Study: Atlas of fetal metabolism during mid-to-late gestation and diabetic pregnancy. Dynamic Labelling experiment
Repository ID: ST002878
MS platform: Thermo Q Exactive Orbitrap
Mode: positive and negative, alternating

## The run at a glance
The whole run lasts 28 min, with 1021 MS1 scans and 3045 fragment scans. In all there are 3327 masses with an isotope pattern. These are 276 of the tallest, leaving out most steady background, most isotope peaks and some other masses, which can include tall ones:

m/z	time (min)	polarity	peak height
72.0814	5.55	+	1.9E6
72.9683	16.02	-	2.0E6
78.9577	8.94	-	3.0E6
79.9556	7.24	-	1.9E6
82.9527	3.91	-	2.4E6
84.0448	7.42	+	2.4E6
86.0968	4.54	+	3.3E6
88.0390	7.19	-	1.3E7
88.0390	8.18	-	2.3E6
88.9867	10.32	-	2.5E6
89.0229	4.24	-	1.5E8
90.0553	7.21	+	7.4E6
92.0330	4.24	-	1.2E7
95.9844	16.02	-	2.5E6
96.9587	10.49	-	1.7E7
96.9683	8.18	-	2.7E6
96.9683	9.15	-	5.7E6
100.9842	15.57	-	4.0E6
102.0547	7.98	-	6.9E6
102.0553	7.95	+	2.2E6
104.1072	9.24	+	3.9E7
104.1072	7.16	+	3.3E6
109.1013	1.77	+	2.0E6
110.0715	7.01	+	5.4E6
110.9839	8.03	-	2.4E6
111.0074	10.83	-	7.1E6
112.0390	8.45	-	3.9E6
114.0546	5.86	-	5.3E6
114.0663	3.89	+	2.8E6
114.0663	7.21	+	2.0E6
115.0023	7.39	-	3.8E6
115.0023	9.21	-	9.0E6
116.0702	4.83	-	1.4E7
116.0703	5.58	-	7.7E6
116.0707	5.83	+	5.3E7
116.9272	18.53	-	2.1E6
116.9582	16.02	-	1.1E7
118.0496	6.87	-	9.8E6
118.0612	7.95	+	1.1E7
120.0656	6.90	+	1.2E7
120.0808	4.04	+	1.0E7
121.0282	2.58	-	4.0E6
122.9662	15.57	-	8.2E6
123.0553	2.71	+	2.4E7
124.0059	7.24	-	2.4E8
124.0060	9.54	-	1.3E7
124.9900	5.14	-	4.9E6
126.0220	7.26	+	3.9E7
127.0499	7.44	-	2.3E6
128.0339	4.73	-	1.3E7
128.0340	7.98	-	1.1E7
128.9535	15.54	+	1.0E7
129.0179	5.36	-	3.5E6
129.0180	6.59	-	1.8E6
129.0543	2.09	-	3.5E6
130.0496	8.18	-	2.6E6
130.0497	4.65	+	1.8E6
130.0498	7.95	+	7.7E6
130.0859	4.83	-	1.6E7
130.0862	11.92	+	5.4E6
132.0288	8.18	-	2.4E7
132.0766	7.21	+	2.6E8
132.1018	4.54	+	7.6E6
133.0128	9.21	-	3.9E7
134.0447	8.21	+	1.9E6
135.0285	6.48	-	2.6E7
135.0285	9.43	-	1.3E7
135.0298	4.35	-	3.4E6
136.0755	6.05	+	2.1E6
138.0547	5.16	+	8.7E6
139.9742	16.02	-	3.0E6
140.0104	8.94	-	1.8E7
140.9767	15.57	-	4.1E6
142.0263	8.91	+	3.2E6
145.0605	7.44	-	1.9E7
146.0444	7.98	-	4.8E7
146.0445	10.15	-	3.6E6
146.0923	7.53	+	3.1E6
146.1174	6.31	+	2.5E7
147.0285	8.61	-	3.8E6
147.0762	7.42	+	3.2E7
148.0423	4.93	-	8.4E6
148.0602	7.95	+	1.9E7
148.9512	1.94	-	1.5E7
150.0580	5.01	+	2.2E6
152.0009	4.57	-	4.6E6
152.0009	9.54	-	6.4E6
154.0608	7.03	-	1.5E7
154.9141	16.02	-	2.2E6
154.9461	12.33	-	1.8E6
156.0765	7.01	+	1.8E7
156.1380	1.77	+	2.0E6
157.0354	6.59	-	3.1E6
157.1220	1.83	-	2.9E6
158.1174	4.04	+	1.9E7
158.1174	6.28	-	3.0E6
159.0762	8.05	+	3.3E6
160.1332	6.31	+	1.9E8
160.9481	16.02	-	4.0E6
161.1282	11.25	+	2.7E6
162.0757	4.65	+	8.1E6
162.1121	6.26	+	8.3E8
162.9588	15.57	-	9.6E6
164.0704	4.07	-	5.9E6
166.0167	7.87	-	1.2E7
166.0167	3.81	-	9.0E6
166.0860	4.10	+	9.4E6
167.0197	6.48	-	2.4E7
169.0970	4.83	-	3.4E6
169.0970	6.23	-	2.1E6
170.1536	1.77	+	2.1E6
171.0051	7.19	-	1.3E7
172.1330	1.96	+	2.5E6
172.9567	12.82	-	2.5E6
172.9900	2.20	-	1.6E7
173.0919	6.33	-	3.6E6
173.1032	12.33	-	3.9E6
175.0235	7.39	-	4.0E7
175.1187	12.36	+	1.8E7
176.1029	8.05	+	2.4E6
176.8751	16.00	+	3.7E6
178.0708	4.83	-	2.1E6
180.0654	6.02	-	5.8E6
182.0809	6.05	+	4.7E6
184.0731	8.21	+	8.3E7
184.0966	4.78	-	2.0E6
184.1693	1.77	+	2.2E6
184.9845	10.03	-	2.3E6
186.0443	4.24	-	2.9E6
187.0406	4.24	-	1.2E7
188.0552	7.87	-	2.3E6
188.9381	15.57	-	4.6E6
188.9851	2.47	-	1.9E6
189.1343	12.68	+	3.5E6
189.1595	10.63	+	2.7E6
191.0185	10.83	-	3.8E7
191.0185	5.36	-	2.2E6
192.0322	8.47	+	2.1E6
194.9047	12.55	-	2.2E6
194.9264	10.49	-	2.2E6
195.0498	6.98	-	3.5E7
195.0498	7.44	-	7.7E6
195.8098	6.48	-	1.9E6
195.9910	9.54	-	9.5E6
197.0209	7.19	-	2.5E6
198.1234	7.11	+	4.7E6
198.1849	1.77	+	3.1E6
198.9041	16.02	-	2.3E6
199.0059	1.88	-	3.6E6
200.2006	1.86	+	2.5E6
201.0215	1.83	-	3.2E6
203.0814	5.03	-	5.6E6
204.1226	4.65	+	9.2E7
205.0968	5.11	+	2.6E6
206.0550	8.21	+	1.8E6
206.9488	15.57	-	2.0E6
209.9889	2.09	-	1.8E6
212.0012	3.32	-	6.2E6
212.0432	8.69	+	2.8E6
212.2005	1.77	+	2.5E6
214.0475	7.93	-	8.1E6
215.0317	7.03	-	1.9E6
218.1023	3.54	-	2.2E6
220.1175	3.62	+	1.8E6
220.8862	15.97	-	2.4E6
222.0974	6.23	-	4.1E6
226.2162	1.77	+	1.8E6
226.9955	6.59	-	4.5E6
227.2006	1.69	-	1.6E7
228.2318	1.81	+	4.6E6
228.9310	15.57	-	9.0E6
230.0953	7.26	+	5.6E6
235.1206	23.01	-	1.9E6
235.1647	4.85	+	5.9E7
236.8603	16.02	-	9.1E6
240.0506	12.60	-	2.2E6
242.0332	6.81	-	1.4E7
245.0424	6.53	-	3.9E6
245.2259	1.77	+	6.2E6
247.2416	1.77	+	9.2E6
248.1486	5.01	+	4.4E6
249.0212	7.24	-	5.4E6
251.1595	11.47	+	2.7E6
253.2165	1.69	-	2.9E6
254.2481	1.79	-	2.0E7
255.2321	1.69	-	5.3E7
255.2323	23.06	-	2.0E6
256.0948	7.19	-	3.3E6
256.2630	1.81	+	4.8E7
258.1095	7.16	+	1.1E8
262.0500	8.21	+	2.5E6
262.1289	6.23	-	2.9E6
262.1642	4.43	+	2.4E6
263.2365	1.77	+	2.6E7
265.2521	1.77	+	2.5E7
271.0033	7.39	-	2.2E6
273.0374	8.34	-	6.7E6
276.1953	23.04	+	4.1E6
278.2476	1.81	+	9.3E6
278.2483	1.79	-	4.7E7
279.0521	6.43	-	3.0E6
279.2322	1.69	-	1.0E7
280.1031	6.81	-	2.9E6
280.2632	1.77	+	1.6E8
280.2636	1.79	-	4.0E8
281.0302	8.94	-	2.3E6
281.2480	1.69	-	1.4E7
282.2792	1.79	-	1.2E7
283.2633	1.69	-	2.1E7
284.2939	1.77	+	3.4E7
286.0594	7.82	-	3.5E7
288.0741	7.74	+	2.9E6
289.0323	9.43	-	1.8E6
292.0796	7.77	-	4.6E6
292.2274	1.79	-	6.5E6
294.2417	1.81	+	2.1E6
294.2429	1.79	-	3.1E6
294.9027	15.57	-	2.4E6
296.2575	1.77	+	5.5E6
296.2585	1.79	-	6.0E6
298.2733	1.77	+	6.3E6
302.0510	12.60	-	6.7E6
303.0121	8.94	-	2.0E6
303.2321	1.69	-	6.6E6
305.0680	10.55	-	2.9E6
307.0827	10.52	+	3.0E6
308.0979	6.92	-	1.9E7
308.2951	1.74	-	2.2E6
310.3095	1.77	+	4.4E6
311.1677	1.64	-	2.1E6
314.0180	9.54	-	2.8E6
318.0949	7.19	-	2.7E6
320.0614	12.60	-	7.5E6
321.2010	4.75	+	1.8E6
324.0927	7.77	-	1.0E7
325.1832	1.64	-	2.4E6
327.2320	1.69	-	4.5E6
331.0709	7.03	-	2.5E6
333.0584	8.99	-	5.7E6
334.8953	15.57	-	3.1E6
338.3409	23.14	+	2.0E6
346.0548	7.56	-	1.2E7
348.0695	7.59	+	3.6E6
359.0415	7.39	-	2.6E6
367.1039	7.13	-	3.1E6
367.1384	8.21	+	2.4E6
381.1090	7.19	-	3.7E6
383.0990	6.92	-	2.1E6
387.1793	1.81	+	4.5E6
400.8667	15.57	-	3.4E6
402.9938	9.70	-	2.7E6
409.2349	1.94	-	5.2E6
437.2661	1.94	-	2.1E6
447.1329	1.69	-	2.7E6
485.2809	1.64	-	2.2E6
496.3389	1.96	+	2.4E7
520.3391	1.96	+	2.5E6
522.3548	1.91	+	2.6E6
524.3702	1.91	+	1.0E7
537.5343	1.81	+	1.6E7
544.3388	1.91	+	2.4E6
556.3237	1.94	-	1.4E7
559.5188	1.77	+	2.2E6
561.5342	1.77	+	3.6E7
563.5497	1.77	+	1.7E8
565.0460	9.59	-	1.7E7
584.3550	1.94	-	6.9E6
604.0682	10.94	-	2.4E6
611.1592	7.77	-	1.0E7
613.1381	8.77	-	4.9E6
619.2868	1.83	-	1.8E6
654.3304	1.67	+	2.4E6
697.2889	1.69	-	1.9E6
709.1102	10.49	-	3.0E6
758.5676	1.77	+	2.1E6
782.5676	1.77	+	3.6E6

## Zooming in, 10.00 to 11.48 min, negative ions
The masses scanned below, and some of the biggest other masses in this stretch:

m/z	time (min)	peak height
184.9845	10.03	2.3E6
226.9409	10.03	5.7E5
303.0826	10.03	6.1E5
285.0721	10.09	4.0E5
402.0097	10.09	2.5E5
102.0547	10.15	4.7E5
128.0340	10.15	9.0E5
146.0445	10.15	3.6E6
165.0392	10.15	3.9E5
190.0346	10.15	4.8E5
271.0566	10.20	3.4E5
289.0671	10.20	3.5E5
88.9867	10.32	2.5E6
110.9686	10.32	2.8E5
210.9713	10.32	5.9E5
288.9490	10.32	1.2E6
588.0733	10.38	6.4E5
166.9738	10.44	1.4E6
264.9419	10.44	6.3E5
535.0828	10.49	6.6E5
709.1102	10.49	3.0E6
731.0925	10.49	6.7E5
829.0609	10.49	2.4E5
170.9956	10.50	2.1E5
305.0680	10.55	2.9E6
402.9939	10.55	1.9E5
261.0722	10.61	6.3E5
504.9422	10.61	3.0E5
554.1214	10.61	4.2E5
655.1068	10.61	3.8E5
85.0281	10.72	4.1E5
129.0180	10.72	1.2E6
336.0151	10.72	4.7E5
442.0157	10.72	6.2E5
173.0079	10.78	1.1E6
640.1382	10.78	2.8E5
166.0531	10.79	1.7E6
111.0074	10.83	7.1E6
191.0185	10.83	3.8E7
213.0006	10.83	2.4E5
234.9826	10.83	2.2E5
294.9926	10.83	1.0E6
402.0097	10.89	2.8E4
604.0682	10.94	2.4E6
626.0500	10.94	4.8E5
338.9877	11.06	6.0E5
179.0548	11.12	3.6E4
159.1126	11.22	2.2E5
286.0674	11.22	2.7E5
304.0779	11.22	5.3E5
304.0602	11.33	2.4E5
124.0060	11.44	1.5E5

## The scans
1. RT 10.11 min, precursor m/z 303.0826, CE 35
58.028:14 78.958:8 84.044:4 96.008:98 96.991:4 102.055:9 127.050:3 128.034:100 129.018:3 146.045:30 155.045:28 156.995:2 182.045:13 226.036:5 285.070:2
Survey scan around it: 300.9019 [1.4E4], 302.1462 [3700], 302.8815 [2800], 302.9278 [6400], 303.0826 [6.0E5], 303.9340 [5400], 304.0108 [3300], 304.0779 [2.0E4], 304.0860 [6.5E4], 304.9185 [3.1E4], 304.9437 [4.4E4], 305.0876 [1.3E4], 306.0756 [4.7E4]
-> Likely spaglumic acid, CC(=O)NC(CC(=O)O)C(=O)NC(CCC(=O)O)C(=O)O or a close isomer (C11H16N2O8, [M-H]-).

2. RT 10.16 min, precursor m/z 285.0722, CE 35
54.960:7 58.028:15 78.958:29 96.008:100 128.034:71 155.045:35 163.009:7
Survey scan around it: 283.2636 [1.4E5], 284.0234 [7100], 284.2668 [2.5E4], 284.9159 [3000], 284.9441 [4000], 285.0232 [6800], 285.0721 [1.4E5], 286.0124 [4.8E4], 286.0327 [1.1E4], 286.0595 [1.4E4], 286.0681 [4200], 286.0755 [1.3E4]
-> Appears at about the same time as scan 1, and the two masses fit one molecule, C11H16N2O8, as [M-H]- there and [M-H-H2O]- here. The ion is then C11H13N2O7-.

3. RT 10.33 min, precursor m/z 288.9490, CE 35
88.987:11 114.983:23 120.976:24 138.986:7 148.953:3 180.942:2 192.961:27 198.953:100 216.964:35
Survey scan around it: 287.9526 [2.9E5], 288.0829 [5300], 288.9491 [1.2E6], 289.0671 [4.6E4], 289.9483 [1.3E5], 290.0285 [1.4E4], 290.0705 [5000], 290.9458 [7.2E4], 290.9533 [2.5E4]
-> Reads as inorganic or metal-containing ion.

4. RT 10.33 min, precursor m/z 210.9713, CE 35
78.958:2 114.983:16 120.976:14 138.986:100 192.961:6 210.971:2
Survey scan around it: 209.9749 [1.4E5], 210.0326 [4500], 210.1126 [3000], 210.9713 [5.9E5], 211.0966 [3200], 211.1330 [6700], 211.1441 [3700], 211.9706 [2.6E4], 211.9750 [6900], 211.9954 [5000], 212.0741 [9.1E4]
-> Reads as inorganic or metal-containing ion.

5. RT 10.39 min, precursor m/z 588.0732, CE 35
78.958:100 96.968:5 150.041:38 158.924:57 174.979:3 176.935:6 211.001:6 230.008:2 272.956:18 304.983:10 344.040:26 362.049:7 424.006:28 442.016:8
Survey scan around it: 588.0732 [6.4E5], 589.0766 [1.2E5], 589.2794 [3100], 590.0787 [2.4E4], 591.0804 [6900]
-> Ion formula C16H24N5O15P2-; adduct and structure open.

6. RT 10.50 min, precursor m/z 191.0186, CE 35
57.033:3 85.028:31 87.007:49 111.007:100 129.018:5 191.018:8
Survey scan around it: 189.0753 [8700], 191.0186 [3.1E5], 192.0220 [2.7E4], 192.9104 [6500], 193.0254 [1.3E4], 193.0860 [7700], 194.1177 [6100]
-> Tentative composition C6H7O7-. The call may need more than this one scan.

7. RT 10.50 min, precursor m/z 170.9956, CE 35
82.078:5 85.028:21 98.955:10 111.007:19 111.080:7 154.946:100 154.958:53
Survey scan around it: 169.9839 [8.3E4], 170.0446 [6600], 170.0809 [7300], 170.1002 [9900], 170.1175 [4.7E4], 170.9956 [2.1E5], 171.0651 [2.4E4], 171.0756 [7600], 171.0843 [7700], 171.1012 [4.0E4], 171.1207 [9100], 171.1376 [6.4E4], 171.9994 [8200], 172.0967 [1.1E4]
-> Tentative composition C3H7O6S-. The call may need more than this one scan. Some main peaks are unassigned, so the spectrum may be mixed.

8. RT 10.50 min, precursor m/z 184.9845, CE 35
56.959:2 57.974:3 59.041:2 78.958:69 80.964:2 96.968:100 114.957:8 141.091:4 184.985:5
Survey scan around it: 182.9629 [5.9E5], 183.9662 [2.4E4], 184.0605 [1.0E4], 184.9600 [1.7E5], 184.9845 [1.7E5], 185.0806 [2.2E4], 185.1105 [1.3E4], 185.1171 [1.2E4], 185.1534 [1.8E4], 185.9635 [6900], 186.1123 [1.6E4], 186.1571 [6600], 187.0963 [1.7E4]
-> Reads as inorganic or metal-containing ion. The spectrum may be mixed.

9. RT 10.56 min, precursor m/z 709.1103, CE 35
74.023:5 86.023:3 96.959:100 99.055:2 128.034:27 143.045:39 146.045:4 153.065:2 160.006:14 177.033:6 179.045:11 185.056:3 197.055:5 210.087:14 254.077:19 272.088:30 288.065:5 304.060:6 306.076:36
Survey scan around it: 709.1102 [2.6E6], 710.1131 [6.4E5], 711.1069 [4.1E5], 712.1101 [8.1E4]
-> Formula only (level 4): C38H23FN6O4S2, [M-H]-.
Peak formulas, by exact mass: 96.959 = CH2FS2-

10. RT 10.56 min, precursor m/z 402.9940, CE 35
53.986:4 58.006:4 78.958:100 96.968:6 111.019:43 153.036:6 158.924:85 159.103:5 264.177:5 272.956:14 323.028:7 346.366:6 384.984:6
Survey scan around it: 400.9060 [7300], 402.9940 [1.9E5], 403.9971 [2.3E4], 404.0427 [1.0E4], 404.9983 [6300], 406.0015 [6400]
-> [M-H]- of C9H14N2O12P2, probably Uridine 5'-diphosphate, O=c1ccn(C2OC(COP(=O)(O)OP(=O)(O)O)C(O)C2O)c(=O)[nH]1.

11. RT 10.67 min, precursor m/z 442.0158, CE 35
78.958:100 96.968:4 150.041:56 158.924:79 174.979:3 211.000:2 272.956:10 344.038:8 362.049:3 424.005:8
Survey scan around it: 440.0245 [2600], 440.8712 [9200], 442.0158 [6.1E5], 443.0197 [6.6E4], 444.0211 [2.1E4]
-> [M-H]- of C10H15N5O11P2, probably Guanosine diphosphate, Nc1nc(=O)c2ncn(C3OC(COP(=O)(O)OP(=O)(O)O)C(O)C3O)c2[nH]1.

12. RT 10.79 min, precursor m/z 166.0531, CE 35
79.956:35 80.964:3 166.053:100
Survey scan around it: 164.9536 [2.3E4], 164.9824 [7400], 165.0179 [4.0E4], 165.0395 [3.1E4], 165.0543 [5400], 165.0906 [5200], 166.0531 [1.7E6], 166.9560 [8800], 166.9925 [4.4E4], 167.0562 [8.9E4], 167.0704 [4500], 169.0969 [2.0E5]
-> Tentative composition C7H9N3P-. May be an in-source fragment.

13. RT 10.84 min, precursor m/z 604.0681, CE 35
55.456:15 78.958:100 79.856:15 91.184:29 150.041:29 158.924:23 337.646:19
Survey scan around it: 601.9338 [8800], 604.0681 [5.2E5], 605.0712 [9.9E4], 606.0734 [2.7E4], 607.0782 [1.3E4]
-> Ion formula C16H24N5O16P2-; adduct and structure open.

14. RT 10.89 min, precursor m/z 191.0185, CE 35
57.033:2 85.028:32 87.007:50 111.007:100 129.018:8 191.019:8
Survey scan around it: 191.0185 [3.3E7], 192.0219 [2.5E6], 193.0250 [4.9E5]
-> Ion formula C6H7O7-; adduct and structure open. A better scan would help confirm this.

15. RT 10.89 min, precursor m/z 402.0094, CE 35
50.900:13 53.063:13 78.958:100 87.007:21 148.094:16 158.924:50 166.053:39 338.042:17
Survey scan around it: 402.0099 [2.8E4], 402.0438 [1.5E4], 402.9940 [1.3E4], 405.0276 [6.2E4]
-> [M-H]- of C9H15N3O11P2, probably Cytidine 5'-diphosphate, N=c1ccn(C2OC(COP(=O)(O)OP(=O)(O)O)C(O)C2O)c(O)n1. Some main peaks are unassigned, so the spectrum may be mixed.

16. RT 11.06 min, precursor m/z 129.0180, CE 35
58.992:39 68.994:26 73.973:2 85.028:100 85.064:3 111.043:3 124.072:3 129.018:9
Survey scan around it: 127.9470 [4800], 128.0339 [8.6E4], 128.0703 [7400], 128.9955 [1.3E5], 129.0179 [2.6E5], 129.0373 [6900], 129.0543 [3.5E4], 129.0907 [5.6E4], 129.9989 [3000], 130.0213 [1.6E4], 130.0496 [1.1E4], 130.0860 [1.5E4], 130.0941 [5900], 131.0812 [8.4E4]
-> Tentative composition C5H5O4-.

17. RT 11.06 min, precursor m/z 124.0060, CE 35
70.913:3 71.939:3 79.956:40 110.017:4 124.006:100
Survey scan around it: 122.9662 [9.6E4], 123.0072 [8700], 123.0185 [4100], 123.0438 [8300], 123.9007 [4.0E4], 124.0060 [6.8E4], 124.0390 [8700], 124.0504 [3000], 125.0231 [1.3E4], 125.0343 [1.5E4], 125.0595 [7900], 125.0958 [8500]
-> Reads as inorganic or metal-containing ion.

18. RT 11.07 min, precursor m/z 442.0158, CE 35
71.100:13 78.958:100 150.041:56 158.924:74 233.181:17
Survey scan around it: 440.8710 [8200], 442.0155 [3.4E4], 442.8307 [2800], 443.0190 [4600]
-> [M-H]- of C10H15N5O11P2, probably Guanosine diphosphate, Nc1nc(=O)c2ncn(C3OC(COP(=O)(O)OP(=O)(O)O)C(O)C3O)c2[nH]1. Some main peaks are unassigned, so the spectrum may be mixed.

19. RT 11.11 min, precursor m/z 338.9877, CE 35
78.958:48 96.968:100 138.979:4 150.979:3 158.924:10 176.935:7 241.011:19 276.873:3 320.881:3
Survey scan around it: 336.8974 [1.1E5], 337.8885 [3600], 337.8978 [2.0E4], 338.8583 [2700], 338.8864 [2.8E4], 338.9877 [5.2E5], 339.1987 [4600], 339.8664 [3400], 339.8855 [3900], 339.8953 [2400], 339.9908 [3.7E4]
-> Tentative composition C6H13O12P2-. The call may need more than this one scan.

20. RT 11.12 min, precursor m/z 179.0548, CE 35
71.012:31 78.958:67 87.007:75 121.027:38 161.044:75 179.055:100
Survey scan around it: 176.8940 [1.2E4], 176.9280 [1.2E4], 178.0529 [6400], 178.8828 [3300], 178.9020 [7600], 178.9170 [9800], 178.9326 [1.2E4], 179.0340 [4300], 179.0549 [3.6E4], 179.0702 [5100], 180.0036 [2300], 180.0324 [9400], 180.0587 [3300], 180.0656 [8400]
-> Tentative composition C6H11O6-. The spectrum may be mixed.

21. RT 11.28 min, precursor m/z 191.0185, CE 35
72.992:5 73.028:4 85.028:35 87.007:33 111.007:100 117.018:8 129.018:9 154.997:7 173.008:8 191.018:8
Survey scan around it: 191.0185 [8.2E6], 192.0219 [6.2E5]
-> Tentative composition C6H7O7-. The call may need more than this one scan.

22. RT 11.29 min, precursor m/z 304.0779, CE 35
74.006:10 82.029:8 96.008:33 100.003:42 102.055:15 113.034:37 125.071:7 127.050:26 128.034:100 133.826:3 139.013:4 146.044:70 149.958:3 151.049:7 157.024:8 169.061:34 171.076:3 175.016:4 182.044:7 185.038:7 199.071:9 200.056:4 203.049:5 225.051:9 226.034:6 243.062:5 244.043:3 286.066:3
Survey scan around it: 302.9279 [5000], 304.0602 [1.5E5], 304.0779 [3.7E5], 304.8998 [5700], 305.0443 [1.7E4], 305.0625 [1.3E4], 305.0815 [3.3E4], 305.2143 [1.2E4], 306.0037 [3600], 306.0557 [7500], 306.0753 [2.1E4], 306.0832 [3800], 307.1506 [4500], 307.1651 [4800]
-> C10H14N3O8-; most likely C10H15N3O8 as [M-H]-. No structure assigned.

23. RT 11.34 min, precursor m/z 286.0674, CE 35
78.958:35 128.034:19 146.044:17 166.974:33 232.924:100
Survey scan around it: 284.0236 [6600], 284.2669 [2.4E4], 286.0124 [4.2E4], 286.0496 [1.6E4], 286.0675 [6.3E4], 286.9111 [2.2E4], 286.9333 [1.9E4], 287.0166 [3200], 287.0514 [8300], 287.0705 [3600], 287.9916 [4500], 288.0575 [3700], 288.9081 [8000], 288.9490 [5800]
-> Comes out with scan 22, and the two masses fit one molecule, C10H15N3O8, as [M-H]- there and [M-H-H2O]- here. So this ion is probably C10H12N3O7-.

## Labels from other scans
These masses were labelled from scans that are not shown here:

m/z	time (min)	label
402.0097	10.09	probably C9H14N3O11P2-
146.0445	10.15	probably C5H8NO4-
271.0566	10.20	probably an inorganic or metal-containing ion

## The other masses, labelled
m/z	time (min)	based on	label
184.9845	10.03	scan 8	probably an inorganic or metal-containing ion
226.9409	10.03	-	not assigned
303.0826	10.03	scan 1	likely spaglumic acid or an isomer, C11H16N2O8 [M-H]-
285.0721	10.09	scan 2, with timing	probably [M-H-H2O]- of the molecule that gives 303.0826 (likely spaglumic acid or an isomer)
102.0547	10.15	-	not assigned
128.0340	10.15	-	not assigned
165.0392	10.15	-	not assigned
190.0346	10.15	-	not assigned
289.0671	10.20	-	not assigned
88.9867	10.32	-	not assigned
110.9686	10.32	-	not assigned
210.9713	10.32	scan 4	probably an inorganic or metal-containing ion
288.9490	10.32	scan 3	probably an inorganic or metal-containing ion
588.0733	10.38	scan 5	probably C16H24N5O15P2-
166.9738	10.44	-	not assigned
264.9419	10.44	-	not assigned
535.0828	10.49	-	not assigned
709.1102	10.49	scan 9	probably C38H23FN6O4S2 [M-H]-
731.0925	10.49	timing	probably [M+Na-2H]- of the molecule that gives 709.1102 (C38H23FN6O4S2)
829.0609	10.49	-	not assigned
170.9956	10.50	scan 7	tentatively C3H7O6S- (the spectrum may be mixed)
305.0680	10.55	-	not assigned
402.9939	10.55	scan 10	likely Uridine 5'-diphosphate, C9H14N2O12P2 [M-H]-
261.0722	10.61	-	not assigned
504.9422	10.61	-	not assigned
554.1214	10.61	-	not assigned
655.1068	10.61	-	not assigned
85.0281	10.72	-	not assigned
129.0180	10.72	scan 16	tentatively C5H5O4-
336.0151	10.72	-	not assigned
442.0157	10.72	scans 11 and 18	likely Guanosine diphosphate, C10H15N5O11P2 [M-H]-
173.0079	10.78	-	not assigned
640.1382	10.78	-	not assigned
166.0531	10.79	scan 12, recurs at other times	tentatively C7H9N3P- (perhaps background, or a peak's tail)
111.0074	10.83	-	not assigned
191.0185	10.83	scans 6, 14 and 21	tentatively C6H7O7-
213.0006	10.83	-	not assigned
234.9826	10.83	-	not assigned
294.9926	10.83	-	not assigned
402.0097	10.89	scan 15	likely Cytidine 5'-diphosphate, C9H15N3O11P2 [M-H]- (the spectrum may be mixed)
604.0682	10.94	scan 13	probably C16H24N5O16P2-
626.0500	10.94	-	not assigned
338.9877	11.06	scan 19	tentatively C6H13O12P2-
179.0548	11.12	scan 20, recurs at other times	tentatively C6H11O6- (the spectrum may be mixed) (perhaps background, or a peak's tail)
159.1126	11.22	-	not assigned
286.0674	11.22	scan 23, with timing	probably [M-H-H2O]- of the molecule that gives 304.0779 (C10H15N3O8)
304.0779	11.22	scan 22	probably C10H15N3O8 [M-H]-
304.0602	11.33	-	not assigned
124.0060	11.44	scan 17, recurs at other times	probably an inorganic or metal-containing ion (perhaps background, or a peak's tail)

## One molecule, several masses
- At 10.03 min, 2 masses probably come from one molecule, likely spaglumic acid or an isomer (C11H16N2O8): 303.0826 [M-H]- and 285.0721 [M-H-H2O]-.
- At 10.49 min, 2 masses probably come from one molecule, C38H23FN6O4S2: 709.1102 [M-H]- and 731.0925 [M+Na-2H]-.
- At 11.22 min, 2 masses probably come from one molecule, C10H15N3O8: 304.0779 [M-H]- and 286.0674 [M-H-H2O]-.